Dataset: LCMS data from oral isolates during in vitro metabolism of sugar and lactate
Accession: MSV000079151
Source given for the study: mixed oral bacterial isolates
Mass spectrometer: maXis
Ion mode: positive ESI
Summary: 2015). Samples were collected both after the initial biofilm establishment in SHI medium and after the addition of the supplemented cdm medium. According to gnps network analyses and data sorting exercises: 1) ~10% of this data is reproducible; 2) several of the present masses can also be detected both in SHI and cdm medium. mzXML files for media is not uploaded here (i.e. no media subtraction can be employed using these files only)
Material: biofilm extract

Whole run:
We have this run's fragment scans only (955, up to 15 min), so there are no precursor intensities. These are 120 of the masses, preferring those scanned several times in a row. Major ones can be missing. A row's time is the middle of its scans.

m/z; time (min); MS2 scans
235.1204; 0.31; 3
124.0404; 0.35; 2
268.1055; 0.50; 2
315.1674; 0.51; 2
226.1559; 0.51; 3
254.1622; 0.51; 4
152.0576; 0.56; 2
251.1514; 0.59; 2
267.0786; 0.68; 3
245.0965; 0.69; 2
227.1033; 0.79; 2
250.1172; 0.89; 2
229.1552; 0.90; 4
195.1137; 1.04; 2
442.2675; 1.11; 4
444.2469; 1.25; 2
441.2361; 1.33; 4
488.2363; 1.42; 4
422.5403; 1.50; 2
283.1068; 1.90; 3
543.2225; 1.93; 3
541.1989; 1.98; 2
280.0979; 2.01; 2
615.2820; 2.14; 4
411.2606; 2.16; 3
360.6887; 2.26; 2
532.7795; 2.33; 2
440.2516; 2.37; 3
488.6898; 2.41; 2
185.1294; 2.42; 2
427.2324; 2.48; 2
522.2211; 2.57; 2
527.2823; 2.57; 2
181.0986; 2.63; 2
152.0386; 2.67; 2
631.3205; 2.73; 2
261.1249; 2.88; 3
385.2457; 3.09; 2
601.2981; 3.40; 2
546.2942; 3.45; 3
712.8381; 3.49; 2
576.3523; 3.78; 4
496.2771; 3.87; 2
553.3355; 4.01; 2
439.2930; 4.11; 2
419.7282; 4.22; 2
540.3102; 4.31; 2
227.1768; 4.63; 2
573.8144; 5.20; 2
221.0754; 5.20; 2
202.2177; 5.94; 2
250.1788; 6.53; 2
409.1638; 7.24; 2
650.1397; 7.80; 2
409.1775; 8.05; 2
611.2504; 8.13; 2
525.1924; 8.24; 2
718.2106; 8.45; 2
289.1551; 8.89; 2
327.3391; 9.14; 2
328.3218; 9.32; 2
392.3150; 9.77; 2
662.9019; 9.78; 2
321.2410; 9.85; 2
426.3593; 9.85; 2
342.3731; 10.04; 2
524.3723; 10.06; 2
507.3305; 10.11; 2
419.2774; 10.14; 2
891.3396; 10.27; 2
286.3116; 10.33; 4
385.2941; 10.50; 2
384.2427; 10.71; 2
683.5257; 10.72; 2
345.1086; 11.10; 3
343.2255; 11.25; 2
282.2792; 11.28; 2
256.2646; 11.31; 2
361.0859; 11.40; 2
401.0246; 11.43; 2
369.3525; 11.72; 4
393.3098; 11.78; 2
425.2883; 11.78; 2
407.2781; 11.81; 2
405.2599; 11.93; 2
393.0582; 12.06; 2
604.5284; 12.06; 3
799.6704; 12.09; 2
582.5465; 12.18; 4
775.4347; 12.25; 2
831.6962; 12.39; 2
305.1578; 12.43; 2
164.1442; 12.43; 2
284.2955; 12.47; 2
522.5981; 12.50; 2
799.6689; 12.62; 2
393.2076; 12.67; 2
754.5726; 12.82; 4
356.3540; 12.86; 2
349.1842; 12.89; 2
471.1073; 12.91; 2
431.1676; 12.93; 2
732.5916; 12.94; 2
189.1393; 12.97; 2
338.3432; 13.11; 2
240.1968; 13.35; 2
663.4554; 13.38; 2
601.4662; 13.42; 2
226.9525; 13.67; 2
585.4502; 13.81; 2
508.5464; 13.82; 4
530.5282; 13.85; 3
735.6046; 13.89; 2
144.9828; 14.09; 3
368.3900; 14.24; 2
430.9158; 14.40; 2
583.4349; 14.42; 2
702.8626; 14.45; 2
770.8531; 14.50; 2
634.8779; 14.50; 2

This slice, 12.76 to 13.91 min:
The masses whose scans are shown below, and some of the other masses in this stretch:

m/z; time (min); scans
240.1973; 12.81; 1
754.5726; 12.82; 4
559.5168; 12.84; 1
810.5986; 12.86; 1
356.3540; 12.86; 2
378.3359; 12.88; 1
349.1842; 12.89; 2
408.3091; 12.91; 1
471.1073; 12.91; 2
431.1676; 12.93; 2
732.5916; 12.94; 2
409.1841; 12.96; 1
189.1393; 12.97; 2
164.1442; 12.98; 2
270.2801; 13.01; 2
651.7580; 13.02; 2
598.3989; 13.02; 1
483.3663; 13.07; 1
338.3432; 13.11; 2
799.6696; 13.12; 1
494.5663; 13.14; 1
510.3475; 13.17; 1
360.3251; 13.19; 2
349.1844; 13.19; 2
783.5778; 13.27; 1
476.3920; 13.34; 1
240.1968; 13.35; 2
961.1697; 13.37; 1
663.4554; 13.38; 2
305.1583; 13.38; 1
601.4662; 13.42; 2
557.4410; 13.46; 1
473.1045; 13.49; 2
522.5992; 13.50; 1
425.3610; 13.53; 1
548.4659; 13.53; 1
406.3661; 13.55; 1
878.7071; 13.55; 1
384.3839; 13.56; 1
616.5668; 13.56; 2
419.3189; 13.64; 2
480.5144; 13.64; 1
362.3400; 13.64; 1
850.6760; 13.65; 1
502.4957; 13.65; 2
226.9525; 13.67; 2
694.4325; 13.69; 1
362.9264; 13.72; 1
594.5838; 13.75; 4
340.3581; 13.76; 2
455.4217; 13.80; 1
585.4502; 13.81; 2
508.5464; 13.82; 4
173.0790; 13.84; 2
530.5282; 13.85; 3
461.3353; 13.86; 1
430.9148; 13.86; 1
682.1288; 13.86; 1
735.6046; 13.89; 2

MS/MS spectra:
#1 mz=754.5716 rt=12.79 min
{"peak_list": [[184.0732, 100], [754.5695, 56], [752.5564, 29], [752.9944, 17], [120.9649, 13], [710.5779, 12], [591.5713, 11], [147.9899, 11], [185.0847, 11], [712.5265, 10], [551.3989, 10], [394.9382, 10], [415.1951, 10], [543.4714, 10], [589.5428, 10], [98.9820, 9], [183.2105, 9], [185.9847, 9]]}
Best ion formula, uncertain: C41H82NNaO7P+. Another ion of the same compound would help confirm this. Estimated probability 0.66.
Assigned peaks:
- 754.5695 C41H82NNaO7P+ (precursor)
- 712.5265 C38H76NNaO7P+ (loss of C3H6)
- 710.5779 C40H82NNaO5P+ (loss of CO2)
- 183.2105 C13H27+

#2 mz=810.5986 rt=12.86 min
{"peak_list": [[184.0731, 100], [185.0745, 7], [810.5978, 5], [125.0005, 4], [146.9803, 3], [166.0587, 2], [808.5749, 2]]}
Likely formula C46H84NO8P ([M+H]+, ion C46H85NO8P+). Estimated probability 0.94. Likely class: Glycerophospholipids.
Assigned peaks:
- 810.5978 C46H85NO8P+ (precursor)
- 125.0005 C2H6O4P+

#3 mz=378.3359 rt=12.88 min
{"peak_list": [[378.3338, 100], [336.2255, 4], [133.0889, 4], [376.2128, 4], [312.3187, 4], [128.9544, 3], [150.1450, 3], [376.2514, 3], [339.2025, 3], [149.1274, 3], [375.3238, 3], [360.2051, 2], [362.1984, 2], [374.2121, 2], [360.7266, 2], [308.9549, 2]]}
Composition C22H45NNaO2+; not identified further. Another ion of the same compound would help confirm this.

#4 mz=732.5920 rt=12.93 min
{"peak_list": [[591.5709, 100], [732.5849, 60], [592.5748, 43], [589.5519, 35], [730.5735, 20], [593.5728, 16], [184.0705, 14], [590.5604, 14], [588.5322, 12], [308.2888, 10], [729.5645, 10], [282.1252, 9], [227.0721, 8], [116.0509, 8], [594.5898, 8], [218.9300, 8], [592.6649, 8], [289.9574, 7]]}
Composition C41H83NO7P+; not identified further. Estimated probability 0.92.
Assigned peaks:
- 732.5849 C41H83NO7P+ (precursor)
- 591.5709 C39H75O3+
- 590.5604 C35H77NO3P+
- 116.0509 C8H6N+

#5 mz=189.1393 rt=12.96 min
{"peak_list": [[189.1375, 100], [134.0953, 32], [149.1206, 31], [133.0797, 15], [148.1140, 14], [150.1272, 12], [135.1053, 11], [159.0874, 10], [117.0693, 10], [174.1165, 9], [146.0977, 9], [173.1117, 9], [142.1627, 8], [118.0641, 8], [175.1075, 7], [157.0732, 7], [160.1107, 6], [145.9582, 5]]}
Composition C12H17N2+; not identified further. Estimated probability 0.99.
Assigned peaks:
- 189.1375 C12H17N2+ (precursor)
- 160.1107 C11H14N+ (loss of CH3N)
- 150.1272 C10H16N+ (loss of C2HN)
- 146.0977 C10H12N+ (loss of C2H5N)
- 134.0953 C9H12N+ (loss of C3H5N)
- 118.0641 C8H8N+ (loss of C4H9N)
- 117.0693 C9H9+ (loss of C3H8N2)

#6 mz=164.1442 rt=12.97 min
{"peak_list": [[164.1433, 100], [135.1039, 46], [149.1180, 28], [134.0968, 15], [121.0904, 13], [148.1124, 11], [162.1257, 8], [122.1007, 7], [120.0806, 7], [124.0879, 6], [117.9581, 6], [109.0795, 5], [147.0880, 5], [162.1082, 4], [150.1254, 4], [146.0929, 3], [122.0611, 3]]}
Likely formula C11H17N ([M+H]+, ion C11H18N+). Estimated probability 0.95.
Assigned peaks:
- 164.1433 C11H18N+ (precursor)
- 148.1124 C10H14N+ (loss of CH4)
- 134.0968 C9H12N+ (loss of C2H6)
- 120.0806 C8H10N+ (loss of C3H8)

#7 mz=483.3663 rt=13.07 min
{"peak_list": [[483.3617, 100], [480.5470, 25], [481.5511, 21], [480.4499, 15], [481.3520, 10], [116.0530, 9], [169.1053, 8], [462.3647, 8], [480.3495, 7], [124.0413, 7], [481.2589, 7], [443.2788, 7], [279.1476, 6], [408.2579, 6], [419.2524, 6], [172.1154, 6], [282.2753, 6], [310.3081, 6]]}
Not annotated.

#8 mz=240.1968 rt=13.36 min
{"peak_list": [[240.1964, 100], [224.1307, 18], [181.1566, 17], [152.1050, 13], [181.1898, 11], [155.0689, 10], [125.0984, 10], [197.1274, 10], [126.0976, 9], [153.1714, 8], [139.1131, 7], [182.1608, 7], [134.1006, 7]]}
Best ion formula, uncertain: C14H26NO2+. This scan alone may not settle the call.

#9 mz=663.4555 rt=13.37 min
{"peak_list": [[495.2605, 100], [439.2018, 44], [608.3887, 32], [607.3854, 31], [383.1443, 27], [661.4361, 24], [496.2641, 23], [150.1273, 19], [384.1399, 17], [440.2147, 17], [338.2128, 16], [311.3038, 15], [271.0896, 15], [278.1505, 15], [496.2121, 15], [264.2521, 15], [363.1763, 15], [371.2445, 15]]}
Likely formula C42H63O4P ([M+H]+, ion C42H64O4P+).

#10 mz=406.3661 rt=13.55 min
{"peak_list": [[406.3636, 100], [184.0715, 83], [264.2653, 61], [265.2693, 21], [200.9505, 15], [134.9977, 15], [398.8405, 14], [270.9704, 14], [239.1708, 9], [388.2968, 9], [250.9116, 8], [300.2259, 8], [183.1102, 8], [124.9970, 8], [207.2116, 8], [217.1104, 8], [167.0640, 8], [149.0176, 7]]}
Unknown.

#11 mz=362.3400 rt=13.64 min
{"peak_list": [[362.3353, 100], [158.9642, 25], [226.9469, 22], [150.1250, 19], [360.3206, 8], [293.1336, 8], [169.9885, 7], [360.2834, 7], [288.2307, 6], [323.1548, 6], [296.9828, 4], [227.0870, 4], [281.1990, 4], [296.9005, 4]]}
Composition C22H45NNaO+; not identified further. Another ion of the same compound would help confirm this.

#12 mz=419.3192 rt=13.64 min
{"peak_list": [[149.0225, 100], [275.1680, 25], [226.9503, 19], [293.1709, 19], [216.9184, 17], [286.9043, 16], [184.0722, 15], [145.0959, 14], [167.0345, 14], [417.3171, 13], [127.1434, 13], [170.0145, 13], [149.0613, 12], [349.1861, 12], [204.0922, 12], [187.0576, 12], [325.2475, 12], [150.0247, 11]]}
Best ion formula, uncertain: C26H43O4+.

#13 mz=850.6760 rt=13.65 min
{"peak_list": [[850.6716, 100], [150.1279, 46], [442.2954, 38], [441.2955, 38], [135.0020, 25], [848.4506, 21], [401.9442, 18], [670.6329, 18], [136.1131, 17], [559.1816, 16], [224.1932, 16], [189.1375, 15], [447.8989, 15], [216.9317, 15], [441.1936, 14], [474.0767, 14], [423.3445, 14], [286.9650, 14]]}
Composition C48H93NNaO9+; not identified further. Another ion of the same compound would help confirm this.

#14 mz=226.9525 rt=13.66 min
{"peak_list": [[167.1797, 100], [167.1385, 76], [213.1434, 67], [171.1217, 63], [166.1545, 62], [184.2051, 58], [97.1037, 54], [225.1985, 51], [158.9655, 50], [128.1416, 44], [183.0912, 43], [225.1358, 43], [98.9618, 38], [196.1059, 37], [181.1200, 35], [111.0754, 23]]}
Unknown.

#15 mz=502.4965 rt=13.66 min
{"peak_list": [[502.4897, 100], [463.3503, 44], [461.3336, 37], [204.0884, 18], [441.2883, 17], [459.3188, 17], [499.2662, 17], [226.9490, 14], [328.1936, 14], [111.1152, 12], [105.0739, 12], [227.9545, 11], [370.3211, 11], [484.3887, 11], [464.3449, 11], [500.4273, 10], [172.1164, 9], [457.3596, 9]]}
Best ion formula, uncertain: C32H65NNaO+. Another ion of the same compound would help confirm this. Some main peaks are unassigned, so the spectrum may be mixed.

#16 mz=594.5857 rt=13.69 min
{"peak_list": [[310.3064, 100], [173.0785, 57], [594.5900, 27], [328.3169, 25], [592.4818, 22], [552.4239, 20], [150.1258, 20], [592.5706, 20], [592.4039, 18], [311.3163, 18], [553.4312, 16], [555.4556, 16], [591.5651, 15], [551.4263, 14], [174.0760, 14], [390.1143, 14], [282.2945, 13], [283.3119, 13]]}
Best ion formula, uncertain: C38H76NO3+. Some main peaks are unassigned, so the spectrum may be mixed.

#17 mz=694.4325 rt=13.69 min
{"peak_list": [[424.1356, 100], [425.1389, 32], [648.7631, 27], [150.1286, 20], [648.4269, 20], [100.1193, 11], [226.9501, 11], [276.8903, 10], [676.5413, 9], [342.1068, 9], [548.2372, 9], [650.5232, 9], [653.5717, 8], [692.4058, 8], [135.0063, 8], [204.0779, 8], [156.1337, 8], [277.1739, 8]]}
Mass differences fit CH2O2 to 648.4269. Small ions: 150.1286 C10H16N+.

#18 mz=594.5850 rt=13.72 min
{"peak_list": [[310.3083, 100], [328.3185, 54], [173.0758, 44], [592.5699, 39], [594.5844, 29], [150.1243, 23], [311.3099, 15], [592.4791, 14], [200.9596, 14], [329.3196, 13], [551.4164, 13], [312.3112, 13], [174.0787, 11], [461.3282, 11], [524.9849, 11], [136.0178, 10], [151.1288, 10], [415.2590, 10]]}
Best ion formula, uncertain: C38H76NO3+.

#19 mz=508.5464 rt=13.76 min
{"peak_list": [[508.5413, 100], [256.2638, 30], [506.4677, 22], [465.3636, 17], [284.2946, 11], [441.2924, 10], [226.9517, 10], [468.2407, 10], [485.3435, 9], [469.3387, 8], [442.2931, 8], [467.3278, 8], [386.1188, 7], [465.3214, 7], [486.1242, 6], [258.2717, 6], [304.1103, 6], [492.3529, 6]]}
Best ion formula, uncertain: C34H70NO+. This scan alone may not settle the call.

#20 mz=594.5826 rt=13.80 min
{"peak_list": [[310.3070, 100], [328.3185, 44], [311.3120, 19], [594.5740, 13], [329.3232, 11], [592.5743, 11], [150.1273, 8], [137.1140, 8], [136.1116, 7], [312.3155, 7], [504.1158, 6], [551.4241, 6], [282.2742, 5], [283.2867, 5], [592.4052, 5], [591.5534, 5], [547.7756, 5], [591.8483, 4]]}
Best ion formula, uncertain: C38H76NO3+. Estimated probability 0.60.
Structure candidates for C38H75NO3 [M+H]+, most likely first:
- 0.19 2-(octadecanoylamino)ethyl octadecanoate, CCCCCCCCCCCCCCCCCC(=O)NCCOC(=O)CCCCCCCCCCCCCCCCC
- 0.81 none of these
Assigned peaks:
- 594.5740 C38H76NO3+ (precursor)
- 328.3185 C20H42NO2+
- 310.3070 C20H40NO+
- 150.1273 C10H16N+
- 136.1116 C9H14N+

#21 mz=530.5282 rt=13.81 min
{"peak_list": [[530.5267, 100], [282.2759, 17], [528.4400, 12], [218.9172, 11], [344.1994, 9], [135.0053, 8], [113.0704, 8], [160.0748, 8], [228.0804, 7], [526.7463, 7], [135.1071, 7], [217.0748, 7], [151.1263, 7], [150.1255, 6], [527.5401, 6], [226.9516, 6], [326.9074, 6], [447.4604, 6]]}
Best ion formula, uncertain: C34H69NNaO+. Another ion of the same compound would help confirm this.

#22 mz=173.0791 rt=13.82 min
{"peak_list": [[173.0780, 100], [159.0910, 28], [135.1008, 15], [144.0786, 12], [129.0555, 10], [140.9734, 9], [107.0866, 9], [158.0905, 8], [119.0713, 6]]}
No confident match or formula.

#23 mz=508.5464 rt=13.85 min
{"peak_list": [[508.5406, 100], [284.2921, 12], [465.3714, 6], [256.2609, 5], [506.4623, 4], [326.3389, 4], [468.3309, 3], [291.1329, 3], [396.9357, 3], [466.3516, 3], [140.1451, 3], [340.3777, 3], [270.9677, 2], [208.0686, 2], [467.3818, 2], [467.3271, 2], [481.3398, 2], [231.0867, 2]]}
Best ion formula, uncertain: C34H70NO+.

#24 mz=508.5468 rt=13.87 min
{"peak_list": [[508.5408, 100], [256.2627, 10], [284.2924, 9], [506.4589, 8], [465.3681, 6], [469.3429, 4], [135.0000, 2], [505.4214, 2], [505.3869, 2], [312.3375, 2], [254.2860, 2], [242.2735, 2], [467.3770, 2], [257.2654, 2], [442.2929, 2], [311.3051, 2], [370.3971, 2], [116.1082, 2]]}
Best ion formula, uncertain: C34H70NO+.

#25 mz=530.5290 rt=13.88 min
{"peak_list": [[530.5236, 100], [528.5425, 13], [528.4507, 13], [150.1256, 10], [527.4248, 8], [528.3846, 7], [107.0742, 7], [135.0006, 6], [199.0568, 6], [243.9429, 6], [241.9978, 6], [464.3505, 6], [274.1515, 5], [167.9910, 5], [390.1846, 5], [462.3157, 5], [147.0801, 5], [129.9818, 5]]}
Best ion formula, uncertain: C34H69NNaO+. Another ion of the same compound would help confirm this.

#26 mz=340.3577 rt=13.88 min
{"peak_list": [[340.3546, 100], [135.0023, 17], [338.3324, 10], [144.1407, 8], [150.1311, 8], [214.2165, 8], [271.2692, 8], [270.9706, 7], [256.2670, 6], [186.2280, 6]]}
Best ion formula, uncertain: C22H46NO+. This scan alone may not settle the call.

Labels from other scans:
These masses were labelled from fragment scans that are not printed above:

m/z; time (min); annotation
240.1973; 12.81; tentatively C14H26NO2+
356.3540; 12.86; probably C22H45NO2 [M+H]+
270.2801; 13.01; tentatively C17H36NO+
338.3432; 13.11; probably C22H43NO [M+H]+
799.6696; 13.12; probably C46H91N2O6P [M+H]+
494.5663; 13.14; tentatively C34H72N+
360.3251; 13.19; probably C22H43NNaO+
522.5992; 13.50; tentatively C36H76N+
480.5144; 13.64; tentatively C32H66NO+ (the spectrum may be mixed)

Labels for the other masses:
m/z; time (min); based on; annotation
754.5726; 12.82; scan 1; tentatively C41H82NNaO7P+
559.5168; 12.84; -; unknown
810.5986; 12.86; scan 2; probably C46H84NO8P [M+H]+
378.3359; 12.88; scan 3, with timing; probably [M+Na]+ of the molecule that gives 356.3540 (C22H45NO2)
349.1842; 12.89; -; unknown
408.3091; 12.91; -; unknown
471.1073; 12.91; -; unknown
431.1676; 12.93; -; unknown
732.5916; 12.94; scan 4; C41H83NO7P+
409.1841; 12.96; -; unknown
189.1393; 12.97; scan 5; C12H17N2+
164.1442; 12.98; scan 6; probably C11H17N [M+H]+
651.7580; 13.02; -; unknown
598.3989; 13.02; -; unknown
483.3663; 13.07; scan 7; unknown
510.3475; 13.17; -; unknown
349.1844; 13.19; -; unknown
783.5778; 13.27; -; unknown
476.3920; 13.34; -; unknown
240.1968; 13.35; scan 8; tentatively C14H26NO2+
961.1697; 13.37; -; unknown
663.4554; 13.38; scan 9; probably C42H63O4P [M+H]+
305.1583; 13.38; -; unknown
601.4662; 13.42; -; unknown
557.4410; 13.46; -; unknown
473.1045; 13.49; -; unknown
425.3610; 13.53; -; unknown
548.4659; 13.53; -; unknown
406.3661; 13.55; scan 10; unknown
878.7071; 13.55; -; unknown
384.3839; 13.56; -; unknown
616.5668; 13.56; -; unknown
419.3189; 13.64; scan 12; tentatively C26H43O4+
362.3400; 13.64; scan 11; probably C22H45NNaO+
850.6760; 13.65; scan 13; probably C48H93NNaO9+
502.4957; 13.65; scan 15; tentatively C32H65NNaO+ (the spectrum may be mixed)
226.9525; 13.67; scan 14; unknown
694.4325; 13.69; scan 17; unknown
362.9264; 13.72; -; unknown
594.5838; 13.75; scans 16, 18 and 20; tentatively C38H76NO3+ (the spectrum may be mixed)
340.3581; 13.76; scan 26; tentatively C22H46NO+
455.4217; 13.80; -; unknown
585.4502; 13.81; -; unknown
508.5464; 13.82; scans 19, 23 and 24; tentatively C34H70NO+
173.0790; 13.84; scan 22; unknown
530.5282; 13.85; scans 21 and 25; tentatively C34H69NNaO+
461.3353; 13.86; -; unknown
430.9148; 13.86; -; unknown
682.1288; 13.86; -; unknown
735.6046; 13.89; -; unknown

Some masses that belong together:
- At 12.86 min, 2 masses probably come from one molecule, C22H45NO2: 356.3540 [M+H]+ and 378.3359 [M+Na]+.